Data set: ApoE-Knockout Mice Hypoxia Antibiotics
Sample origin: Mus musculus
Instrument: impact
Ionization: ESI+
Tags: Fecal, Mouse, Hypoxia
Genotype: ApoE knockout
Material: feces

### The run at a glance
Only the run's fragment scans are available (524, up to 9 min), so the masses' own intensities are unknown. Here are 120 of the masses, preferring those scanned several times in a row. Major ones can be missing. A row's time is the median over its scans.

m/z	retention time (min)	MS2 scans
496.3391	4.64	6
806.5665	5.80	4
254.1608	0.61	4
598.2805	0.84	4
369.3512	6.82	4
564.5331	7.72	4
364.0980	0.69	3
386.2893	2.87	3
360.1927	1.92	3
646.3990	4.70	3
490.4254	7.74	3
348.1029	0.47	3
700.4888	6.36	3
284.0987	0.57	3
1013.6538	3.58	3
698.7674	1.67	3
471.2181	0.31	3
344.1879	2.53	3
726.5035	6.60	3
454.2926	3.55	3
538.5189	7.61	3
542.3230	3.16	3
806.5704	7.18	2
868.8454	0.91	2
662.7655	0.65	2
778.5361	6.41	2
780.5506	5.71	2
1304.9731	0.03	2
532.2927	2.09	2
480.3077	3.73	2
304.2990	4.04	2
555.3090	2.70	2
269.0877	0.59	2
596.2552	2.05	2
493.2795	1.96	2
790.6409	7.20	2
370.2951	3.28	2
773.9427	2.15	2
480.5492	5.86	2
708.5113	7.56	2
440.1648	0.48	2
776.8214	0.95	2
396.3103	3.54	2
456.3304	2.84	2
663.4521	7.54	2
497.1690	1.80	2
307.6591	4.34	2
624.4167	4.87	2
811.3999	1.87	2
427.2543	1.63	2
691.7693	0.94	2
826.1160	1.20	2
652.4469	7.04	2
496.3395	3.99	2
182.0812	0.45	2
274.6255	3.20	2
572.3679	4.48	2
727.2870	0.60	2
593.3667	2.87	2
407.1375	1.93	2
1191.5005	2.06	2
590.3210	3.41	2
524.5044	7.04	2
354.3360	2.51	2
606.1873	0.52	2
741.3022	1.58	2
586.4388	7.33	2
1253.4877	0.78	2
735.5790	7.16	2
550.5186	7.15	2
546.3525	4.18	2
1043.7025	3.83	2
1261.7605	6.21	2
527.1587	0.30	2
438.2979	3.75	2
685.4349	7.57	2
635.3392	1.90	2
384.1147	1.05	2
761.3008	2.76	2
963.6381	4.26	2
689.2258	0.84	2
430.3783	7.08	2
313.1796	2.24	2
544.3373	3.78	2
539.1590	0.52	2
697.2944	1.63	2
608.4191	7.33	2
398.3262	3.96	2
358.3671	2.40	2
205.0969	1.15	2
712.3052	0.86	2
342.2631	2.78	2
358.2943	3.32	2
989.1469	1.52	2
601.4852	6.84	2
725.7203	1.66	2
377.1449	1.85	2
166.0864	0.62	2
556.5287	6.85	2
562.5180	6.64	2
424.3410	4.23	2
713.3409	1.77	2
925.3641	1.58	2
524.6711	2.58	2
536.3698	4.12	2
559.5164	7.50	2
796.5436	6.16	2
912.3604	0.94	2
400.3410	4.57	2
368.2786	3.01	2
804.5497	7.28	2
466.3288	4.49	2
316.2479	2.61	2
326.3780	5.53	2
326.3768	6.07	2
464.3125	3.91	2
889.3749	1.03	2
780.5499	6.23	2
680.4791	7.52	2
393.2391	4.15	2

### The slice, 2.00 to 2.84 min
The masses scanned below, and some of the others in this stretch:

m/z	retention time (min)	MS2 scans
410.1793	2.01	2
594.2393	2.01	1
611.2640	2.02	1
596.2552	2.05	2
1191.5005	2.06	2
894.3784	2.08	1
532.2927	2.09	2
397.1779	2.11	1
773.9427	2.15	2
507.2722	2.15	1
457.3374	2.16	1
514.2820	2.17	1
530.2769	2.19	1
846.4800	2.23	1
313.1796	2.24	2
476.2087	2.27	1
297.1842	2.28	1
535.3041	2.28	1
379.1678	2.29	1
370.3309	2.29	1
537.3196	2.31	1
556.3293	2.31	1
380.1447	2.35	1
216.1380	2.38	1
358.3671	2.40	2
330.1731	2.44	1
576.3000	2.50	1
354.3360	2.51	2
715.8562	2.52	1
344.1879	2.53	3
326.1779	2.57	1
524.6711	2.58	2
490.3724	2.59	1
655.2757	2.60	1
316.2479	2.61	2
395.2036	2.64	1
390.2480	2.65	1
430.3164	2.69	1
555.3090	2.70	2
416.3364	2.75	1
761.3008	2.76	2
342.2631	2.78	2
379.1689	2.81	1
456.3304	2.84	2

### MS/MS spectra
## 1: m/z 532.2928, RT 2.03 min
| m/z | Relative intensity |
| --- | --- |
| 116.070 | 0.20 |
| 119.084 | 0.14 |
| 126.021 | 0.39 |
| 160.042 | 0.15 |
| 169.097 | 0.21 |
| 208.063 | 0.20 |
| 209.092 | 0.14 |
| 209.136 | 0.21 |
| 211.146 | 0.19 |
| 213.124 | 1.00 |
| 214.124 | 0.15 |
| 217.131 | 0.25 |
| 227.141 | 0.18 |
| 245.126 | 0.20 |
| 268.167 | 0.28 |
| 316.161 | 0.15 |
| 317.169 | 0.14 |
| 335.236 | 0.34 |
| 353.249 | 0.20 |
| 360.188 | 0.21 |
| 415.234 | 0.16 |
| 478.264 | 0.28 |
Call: Ion formula C26H46NO8S+; adduct and structure open. A better scan would help confirm this.

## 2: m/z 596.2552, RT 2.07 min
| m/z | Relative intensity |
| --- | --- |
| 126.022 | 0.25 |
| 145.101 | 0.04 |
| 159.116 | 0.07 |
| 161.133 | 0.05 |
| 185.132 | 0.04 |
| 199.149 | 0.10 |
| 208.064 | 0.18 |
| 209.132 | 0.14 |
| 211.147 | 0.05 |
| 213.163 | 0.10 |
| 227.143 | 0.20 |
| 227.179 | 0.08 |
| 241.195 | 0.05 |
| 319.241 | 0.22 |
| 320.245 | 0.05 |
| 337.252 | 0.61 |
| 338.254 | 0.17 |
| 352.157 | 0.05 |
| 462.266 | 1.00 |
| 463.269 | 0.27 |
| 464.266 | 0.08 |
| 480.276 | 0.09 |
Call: Tentatively 3-Sulfocholyltaurine, CC(CCC(=O)NCCS(=O)(=O)O)C1CCC2C3C(O)CC4CC(OS(=O)(=O)O)CCC4(C)C3CC(O)C12C or a related isomer (C26H45NO10S2, [M+H]+). Class: Steroids and steroid derivatives.
Ranked candidates for C26H45NO10S2 [M+H]+: 40% 3-Sulfocholyltaurine, CC(CCC(=O)NCCS(=O)(=O)O)C1CCC2C3C(O)CC4CC(OS(=O)(=O)O)CCC4(C)C3CC(O)C12C; 13% CC(CCC(=O)NCCS(=O)(=O)O)C1CCC2C3C(OS(=O)(=O)O)CC4CC(O)CCC4(C)C3CC(O)C12C; 6% CC(CCC(=O)NCCS(=O)(=O)O)C1CCC2C3C(OS(=O)(=O)O)C(O)C4CC(O)CCC4(C)C3CCC12C; 41% not listed
Annotated peaks: m/z 352.157 C18H26NO4S+; m/z 337.252 C24H33O+; m/z 319.241 C24H31+; m/z 241.195 C18H25+; m/z 227.179 C17H23+; m/z 227.143 C16H19O+; m/z 213.163 C16H21+; m/z 211.147 C16H19+; m/z 209.132 C16H17+; m/z 208.064 C7H14NO4S+; m/z 199.149 C15H19+; m/z 185.132 C14H17+; m/z 161.133 C12H17+; m/z 159.116 C12H15+; m/z 145.101 C11H13+; m/z 126.022 C2H8NO3S+

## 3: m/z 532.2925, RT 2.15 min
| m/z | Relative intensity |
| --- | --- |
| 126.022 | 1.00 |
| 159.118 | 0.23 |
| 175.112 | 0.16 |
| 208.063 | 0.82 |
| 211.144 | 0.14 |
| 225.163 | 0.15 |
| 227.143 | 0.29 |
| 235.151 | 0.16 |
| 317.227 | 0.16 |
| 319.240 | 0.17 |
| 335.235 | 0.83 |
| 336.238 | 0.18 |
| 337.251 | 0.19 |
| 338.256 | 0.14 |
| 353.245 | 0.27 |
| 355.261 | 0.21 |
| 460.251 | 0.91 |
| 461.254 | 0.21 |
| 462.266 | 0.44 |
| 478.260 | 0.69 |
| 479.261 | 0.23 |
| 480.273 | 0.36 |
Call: Ion formula C26H46NO8S+; adduct and structure open.
Annotated peaks: m/z 478.260 C26H40NO5S+ loss of 3 H2O; m/z 460.251 C26H38NO4S+; m/z 355.261 C24H35O2+; m/z 353.245 C24H33O2+; m/z 337.251 C24H33O+; m/z 335.235 C24H31O+; m/z 319.240 C24H31+; m/z 317.227 C24H29+; m/z 235.151 C15H23S+; m/z 227.143 C16H19O+; m/z 225.163 C17H21+; m/z 208.063 C7H14NO4S+; m/z 175.112 C12H15O+; m/z 126.022 C2H8NO3S+

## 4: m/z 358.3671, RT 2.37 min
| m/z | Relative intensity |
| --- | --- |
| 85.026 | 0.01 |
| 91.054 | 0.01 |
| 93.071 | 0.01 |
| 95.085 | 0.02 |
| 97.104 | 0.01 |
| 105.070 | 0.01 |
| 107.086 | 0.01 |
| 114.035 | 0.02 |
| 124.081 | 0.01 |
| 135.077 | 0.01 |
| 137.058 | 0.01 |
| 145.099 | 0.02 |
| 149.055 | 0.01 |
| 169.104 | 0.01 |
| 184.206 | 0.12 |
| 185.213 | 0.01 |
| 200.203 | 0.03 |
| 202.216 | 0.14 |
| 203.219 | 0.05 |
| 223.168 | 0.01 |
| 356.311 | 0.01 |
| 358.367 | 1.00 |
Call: Best ion formula, uncertain: C22H48NO2+.
Annotated peaks: m/z 358.367 C22H48NO2+ precursor; m/z 202.216 C12H28NO+ loss of C10H20O; m/z 184.206 C12H26N+ loss of C10H22O2; m/z 107.086 C8H11+; m/z 95.085 C7H11+

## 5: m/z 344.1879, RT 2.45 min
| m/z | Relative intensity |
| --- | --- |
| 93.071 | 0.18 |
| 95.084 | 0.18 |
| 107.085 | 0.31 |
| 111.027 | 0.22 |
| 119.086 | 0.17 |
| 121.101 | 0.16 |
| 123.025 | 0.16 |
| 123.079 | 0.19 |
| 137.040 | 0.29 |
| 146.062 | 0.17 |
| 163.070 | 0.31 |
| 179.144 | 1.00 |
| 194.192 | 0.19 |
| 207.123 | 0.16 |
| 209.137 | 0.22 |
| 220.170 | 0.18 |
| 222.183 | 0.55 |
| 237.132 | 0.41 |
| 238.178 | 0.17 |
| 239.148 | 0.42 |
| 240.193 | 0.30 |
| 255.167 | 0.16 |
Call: Best ion formula, uncertain: C17H30NO4S+. A better scan would help confirm this.

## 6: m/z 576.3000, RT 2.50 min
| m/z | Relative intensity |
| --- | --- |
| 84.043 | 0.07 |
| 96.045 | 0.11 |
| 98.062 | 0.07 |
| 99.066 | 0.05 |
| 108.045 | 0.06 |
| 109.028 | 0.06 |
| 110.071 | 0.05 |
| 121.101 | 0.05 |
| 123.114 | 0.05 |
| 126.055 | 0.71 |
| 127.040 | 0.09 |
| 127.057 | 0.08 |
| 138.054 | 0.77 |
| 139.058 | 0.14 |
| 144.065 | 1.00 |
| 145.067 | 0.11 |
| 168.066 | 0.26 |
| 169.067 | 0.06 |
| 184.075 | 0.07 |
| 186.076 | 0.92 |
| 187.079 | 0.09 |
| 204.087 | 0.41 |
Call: Best ion formula, uncertain: C27H46NO12+.
Annotated peaks: m/z 204.087 C8H14NO5+; m/z 186.076 C8H12NO4+; m/z 184.075 C12H10NO+; m/z 168.066 C8H10NO3+; m/z 144.065 C6H10NO3+; m/z 138.054 C7H8NO2+; m/z 127.040 C6H7O3+; m/z 126.055 C6H8NO2+; m/z 121.101 C9H13+; m/z 109.028 C6H5O2+; m/z 96.045 C5H6NO+

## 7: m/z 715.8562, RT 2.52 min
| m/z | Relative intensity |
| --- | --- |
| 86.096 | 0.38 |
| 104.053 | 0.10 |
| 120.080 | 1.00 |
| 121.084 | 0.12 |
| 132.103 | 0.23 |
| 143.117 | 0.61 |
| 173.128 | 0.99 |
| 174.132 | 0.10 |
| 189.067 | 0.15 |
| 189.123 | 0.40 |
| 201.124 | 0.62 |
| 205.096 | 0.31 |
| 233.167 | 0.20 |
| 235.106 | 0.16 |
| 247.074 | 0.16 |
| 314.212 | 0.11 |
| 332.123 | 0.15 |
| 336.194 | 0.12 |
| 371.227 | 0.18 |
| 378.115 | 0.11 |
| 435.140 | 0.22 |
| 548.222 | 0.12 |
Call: By mass alone: 132.103 C6H14NO2+, 120.080 C8H10N+, 86.096 C5H12N+. Commonly read as 120.080 (phenylalanine immonium), 86.096 (leucine or isoleucine immonium), though other structures fit. No formula scored well. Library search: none.

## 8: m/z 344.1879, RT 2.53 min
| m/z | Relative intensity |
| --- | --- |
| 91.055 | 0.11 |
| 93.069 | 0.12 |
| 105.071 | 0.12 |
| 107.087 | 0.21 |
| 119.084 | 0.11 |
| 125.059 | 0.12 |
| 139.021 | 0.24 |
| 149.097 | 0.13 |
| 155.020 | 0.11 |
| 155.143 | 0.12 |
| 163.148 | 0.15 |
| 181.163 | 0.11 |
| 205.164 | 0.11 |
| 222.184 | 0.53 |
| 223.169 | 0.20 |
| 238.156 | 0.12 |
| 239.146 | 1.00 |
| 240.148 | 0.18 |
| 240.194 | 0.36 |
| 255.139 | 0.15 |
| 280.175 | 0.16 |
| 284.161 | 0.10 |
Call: Best ion formula, uncertain: C17H30NO4S+. A better scan would help confirm this.
Annotated peaks: m/z 240.194 C14H26NO2+ loss of C3H4O2S; m/z 239.146 C14H23OS+ loss of C3H7NO3; m/z 238.156 C14H22O3+•; m/z 223.169 C14H23O2+ loss of C3H7NO2S; m/z 222.184 C14H24NO+ loss of C3H6O3S; m/z 163.148 C12H19+ loss of C5H11NO4S; m/z 155.143 C10H19O+ loss of C7H11NO3S; m/z 149.097 C10H13O+ loss of C7H17NO3S; m/z 139.021 C7H7OS+; m/z 105.071 C8H9+; m/z 91.055 C7H7+

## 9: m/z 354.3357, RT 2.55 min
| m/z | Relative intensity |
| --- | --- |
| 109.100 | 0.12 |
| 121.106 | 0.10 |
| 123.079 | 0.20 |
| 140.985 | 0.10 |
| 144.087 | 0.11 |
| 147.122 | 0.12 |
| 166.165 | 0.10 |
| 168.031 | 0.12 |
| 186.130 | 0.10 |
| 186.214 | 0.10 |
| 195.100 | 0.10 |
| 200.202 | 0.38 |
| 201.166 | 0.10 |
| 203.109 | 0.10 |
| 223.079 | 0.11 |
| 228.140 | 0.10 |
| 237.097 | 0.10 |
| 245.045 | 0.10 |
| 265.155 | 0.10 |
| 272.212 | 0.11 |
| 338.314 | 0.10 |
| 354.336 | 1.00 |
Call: Ion formula C22H44NO2+; adduct and structure open. A better scan would help confirm this. Much of the strong signal is not assigned to this ion.

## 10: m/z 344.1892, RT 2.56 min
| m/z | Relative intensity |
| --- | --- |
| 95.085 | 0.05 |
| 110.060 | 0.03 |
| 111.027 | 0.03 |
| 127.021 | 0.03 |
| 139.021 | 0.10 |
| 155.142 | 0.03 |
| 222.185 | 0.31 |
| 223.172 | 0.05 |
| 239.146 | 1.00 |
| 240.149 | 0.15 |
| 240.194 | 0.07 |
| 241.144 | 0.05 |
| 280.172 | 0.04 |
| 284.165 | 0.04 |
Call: Best ion formula, uncertain: C17H30NO4S+.
Annotated peaks: m/z 280.172 C16H26NOS+ loss of CH2O2 + H2O; m/z 241.144 C13H21O4+ loss of C4H9NS; m/z 239.146 C14H23OS+ loss of C3H7NO3; m/z 222.185 C14H24NO+ loss of C3H6O3S; m/z 139.021 C7H7OS+; m/z 95.085 C7H11+

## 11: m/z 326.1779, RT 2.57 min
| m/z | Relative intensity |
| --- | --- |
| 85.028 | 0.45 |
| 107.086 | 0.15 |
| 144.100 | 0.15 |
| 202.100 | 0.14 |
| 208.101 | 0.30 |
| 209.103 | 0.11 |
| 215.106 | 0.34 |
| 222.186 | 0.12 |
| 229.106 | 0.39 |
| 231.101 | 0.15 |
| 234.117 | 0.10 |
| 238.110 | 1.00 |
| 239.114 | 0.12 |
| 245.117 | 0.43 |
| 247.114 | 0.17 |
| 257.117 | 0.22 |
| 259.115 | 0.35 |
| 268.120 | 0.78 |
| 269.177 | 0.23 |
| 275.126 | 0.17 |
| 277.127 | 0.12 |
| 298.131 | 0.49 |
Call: Likely calcium adduct ion: CaC11H32N3O3S+.

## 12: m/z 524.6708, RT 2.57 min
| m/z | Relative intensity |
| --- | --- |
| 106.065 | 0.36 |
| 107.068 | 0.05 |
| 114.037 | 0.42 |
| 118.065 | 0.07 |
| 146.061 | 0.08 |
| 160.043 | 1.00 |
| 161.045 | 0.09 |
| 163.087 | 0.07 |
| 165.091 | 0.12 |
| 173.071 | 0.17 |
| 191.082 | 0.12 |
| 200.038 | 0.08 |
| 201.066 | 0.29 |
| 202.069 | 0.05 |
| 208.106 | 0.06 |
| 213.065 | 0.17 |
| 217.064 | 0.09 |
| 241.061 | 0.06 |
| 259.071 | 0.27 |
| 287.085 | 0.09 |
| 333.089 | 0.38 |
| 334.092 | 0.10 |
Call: By mass alone: 118.065 C8H8N+, 106.065 C7H8N+. No formula scored well. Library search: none.

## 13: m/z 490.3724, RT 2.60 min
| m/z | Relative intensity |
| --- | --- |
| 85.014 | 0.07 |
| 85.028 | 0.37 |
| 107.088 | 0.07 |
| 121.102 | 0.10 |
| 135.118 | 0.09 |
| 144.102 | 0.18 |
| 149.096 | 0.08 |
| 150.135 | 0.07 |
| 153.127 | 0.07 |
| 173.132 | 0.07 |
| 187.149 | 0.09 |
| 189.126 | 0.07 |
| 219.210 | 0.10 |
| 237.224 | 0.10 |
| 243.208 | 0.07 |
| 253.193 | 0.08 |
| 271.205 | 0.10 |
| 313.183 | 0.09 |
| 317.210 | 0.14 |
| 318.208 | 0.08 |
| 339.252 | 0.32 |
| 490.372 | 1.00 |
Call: Best ion formula, uncertain: C26H52NO7+. A better scan would help confirm this.

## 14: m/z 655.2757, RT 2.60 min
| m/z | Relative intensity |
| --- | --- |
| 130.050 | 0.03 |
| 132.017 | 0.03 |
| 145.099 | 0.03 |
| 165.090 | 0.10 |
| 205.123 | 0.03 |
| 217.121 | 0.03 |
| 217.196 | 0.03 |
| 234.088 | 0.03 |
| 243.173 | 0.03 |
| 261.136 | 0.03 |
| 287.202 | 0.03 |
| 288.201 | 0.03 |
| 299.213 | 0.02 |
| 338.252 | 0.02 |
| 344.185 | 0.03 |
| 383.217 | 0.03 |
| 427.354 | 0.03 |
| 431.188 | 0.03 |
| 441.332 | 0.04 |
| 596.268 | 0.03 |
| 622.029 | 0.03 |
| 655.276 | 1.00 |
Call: Best ion formula, uncertain: C36H39N4O8+. A better scan would help confirm this.
Annotated peaks: m/z 655.276 C36H39N4O8+ precursor; m/z 431.188 C28H23N4O+; m/z 344.185 C20H26NO4+; m/z 299.213 C19H27N2O+; m/z 261.136 C15H19NO3+•; m/z 217.121 C14H17O2+; m/z 205.123 C13H17O2+; m/z 165.090 C10H13O2+; m/z 130.050 C5H8NO3+

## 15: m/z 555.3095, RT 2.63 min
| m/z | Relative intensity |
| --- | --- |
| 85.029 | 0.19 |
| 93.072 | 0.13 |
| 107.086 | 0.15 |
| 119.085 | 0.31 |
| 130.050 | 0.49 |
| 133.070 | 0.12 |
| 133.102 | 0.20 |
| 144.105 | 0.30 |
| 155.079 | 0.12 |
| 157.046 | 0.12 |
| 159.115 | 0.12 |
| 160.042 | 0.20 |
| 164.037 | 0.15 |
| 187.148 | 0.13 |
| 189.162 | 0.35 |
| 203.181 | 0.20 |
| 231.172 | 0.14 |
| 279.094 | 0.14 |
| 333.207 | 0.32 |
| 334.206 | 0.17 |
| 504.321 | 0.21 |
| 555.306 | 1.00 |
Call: Best ion formula, uncertain: C28H47N2O7S+. A better scan would help confirm this.
Annotated peaks: m/z 555.306 C28H47N2O7S+ precursor; m/z 504.321 C28H44N2O6+•; m/z 334.206 C16H32NO4S+; m/z 333.207 C20H29O4+; m/z 279.094 C17H15N2S+; m/z 203.181 C12H27S+; m/z 187.148 C14H19+; m/z 164.037 C5H10NO3S+; m/z 160.042 C6H10NO2S+; m/z 133.102 C10H13+; m/z 130.050 C5H8NO3+; m/z 119.085 C9H11+; m/z 107.086 C8H11+

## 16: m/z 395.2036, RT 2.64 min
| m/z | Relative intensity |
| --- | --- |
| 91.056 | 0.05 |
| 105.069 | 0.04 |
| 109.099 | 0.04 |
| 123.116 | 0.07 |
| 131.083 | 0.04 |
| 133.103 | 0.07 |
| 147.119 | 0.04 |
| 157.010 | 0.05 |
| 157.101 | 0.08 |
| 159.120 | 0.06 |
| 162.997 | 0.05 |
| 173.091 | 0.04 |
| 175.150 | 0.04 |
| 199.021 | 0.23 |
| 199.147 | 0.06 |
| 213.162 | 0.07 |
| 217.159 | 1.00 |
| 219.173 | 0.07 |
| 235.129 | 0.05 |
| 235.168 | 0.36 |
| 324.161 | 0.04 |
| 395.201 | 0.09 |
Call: Best ion formula, uncertain: C19H32NaO7+. A better scan would help confirm this.
Annotated peaks: m/z 395.201 C19H32NaO7+ precursor; m/z 235.129 C12H20NaO3+ loss of C7H12O4; m/z 219.173 C13H24NaO+ loss of C6H8O6; m/z 217.159 C15H21O+; m/z 199.021 C6H8NaO6+ loss of C13H24O; m/z 157.101 C12H13+; m/z 157.010 C4H6NaO5+

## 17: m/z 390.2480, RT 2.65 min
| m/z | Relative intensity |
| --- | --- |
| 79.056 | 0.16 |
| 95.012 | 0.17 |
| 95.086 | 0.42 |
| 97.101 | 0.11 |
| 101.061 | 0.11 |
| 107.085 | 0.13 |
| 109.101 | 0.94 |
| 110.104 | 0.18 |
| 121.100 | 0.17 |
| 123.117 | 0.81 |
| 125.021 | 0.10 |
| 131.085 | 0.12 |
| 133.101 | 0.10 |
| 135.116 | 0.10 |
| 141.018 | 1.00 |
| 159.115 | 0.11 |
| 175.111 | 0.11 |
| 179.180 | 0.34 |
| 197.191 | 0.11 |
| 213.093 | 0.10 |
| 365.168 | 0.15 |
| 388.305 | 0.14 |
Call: Ion C19H36NO7+, likely [M+NH4]+ of C19H32O7; structure open.
Annotated peaks: m/z 197.191 C13H25O+ loss of C6H11NO6; m/z 179.180 C13H23+; m/z 175.111 C12H15O+; m/z 141.018 C6H5O4+; m/z 135.116 C10H15+; m/z 133.101 C10H13+; m/z 131.085 C10H11+; m/z 123.117 C9H15+; m/z 121.100 C9H13+; m/z 109.101 C8H13+; m/z 107.085 C8H11+; m/z 97.101 C7H13+; m/z 95.086 C7H11+; m/z 95.012 C5H3O2+

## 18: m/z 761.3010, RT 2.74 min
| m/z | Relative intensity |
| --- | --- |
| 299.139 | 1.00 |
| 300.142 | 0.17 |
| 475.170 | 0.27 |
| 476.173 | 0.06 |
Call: Tentatively Bilirubin glucuronide, C=CC1=C(C)C(=Cc2[nH]c(Cc3[nH]c(C=C4NC(=O)C(C)=C4C=C)c(C)c3CCC(=O)O)c(CCC(=O)OC3OC(C(=O)O)C(O)C(O)C3O)c2C)NC1=O or a related isomer (C39H44N4O12, [M+H]+).
Ranked candidates for C39H44N4O12 [M+H]+: 23% Bilirubin glucuronide, C=CC1=C(C)C(=Cc2[nH]c(Cc3[nH]c(C=C4NC(=O)C(C)=C4C=C)c(C)c3CCC(=O)O)c(CCC(=O)OC3OC(C(=O)O)C(O)C(O)C3O)c2C)NC1=O; 21% mono(glucosyluronic acid)bilirubin, C=CC1=C(C)C(=Cc2[nH]c(Cc3[nH]c(C=C4NC(=O)C(C)=C4C=C)c(C)c3CCC(=O)OC3OC(C(=O)O)C(O)C(O)C3O)c(CCC(=O)O)c2C)NC1=O; 3% C=CC1=C(C)C(=Cc2[nH]c(Cc3[nH]c(C=C4NC(=O)C(C)=C4C=C)c(C)c3CCC(=O)O)c(CCC(=O)OC3C(O)C(O)OC(C(=O)O)C3O)c2C)NC1=O; 3% C=CC1=C(C)C(=Cc2[nH]c(Cc3[nH]c(C=C4NC(=O)C(C)=C4C=C)c(C)c3CCC(=O)O)c(CCC(=O)OC3C(O)OC(C(=O)O)C(O)C3O)c2C)NC1=O; 50% not listed
Annotated peaks: m/z 475.170 C23H27N2O9+; m/z 299.139 C17H19N2O3+

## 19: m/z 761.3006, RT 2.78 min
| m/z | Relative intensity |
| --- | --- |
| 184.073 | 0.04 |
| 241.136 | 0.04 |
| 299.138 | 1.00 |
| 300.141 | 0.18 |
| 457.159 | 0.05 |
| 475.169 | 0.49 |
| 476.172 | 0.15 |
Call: Tentatively Bilirubin glucuronide, C=CC1=C(C)C(=Cc2[nH]c(Cc3[nH]c(C=C4NC(=O)C(C)=C4C=C)c(C)c3CCC(=O)O)c(CCC(=O)OC3OC(C(=O)O)C(O)C(O)C3O)c2C)NC1=O or a related isomer (C39H44N4O12, [M+H]+).
Ranked candidates for C39H44N4O12 [M+H]+: 23% Bilirubin glucuronide, C=CC1=C(C)C(=Cc2[nH]c(Cc3[nH]c(C=C4NC(=O)C(C)=C4C=C)c(C)c3CCC(=O)O)c(CCC(=O)OC3OC(C(=O)O)C(O)C(O)C3O)c2C)NC1=O; 21% mono(glucosyluronic acid)bilirubin, C=CC1=C(C)C(=Cc2[nH]c(Cc3[nH]c(C=C4NC(=O)C(C)=C4C=C)c(C)c3CCC(=O)OC3OC(C(=O)O)C(O)C(O)C3O)c(CCC(=O)O)c2C)NC1=O; 3% C=CC1=C(C)C(=Cc2[nH]c(Cc3[nH]c(C=C4NC(=O)C(C)=C4C=C)c(C)c3CCC(=O)O)c(CCC(=O)OC3C(O)C(O)OC(C(=O)O)C3O)c2C)NC1=O; 3% C=CC1=C(C)C(=Cc2[nH]c(Cc3[nH]c(C=C4NC(=O)C(C)=C4C=C)c(C)c3CCC(=O)O)c(CCC(=O)OC3C(O)OC(C(=O)O)C(O)C3O)c2C)NC1=O; 50% not listed
Annotated peaks: m/z 457.159 C23H25N2O8+; m/z 299.138 C17H19N2O3+

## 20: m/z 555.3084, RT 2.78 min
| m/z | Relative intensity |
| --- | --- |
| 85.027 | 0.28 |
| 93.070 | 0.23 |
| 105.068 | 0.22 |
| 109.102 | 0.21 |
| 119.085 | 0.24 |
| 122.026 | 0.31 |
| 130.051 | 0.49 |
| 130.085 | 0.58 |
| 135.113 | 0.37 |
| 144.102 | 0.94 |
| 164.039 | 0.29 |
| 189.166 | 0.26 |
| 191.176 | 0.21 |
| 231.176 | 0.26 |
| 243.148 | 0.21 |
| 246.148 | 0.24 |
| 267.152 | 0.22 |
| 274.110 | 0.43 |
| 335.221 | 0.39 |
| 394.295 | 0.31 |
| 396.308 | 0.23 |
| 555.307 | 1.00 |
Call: Best ion formula, uncertain: C28H47N2O7S+.
Annotated peaks: m/z 555.307 C28H47N2O7S+ precursor; m/z 396.308 C23H42NO4+ loss of C5H5NO3S; m/z 394.295 C23H40NO4+ loss of C5H7NO3S; m/z 335.221 C20H31O4+; m/z 274.110 C12H20NO4S+; m/z 267.152 C14H23N2OS+; m/z 246.148 C15H20NO2+; m/z 243.148 C15H19N2O+; m/z 191.176 C9H23N2O2+; m/z 189.166 C11H25S+; m/z 144.102 C7H14NO2+; m/z 135.113 C5H15N2O2+; m/z 130.051 C5H8NO3+; m/z 122.026 C3H8NO2S+; m/z 119.085 C9H11+; m/z 93.070 C7H9+

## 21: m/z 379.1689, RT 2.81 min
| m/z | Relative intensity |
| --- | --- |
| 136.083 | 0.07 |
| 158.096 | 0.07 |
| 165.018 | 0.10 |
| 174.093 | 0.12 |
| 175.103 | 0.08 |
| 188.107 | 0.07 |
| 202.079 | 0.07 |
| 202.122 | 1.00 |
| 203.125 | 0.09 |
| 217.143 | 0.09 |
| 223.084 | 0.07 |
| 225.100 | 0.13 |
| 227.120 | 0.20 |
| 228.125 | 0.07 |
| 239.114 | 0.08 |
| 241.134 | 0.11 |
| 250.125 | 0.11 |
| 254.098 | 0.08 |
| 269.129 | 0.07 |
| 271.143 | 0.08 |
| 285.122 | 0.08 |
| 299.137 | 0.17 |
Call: Mass differences fit C5H7NO3 to 250.125. By mass alone: 158.096 C11H12N+. Tentative formulas, best first: C19H27N2O4S+ 0.13. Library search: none.

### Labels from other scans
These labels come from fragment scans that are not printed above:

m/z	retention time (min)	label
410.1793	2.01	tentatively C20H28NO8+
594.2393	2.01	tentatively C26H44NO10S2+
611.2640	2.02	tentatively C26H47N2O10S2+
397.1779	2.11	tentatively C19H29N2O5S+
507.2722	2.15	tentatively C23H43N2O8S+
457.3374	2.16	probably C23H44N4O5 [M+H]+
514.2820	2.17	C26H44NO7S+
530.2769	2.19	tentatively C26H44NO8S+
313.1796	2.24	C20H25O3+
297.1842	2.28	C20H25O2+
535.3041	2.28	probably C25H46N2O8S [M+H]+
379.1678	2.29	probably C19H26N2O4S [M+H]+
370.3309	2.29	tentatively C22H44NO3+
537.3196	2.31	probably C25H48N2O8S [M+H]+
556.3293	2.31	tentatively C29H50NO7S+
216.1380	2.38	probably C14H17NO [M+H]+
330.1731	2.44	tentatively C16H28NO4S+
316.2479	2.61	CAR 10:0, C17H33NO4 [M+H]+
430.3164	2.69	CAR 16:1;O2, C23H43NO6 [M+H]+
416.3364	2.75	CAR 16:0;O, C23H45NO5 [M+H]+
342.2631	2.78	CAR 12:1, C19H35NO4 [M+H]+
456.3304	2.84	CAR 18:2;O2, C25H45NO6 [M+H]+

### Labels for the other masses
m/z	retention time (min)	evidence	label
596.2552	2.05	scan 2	tentatively 3-Sulfocholyltaurine or an isomer, C26H45NO10S2 [M+H]+
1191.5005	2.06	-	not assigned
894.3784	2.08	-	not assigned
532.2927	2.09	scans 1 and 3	probably C26H46NO8S+
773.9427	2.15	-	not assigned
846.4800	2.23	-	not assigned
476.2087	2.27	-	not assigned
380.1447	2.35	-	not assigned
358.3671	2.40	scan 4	tentatively C22H48NO2+
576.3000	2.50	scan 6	tentatively C27H46NO12+
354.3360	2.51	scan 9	probably C22H44NO2+ (the spectrum may be mixed)
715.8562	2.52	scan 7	not assigned
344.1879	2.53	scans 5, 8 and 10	tentatively C17H30NO4S+
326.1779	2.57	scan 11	probably a calcium adduct ion
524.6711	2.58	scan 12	not assigned
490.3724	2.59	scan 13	tentatively C26H52NO7+
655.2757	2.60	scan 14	tentatively C36H39N4O8+
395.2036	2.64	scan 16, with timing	probably [M+Na]+ of the molecule that gives 390.2480 (C19H32O7)
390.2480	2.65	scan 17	probably C19H32O7 [M+NH4]+
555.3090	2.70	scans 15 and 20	tentatively C28H47N2O7S+
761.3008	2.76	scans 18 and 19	tentatively Bilirubin glucuronide or an isomer, C39H44N4O12 [M+H]+
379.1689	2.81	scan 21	not assigned

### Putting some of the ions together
- At 2.65 min, 2 masses probably come from one molecule, C19H32O7: 390.2480 [M+NH4]+ and 395.2036 [M+Na]+.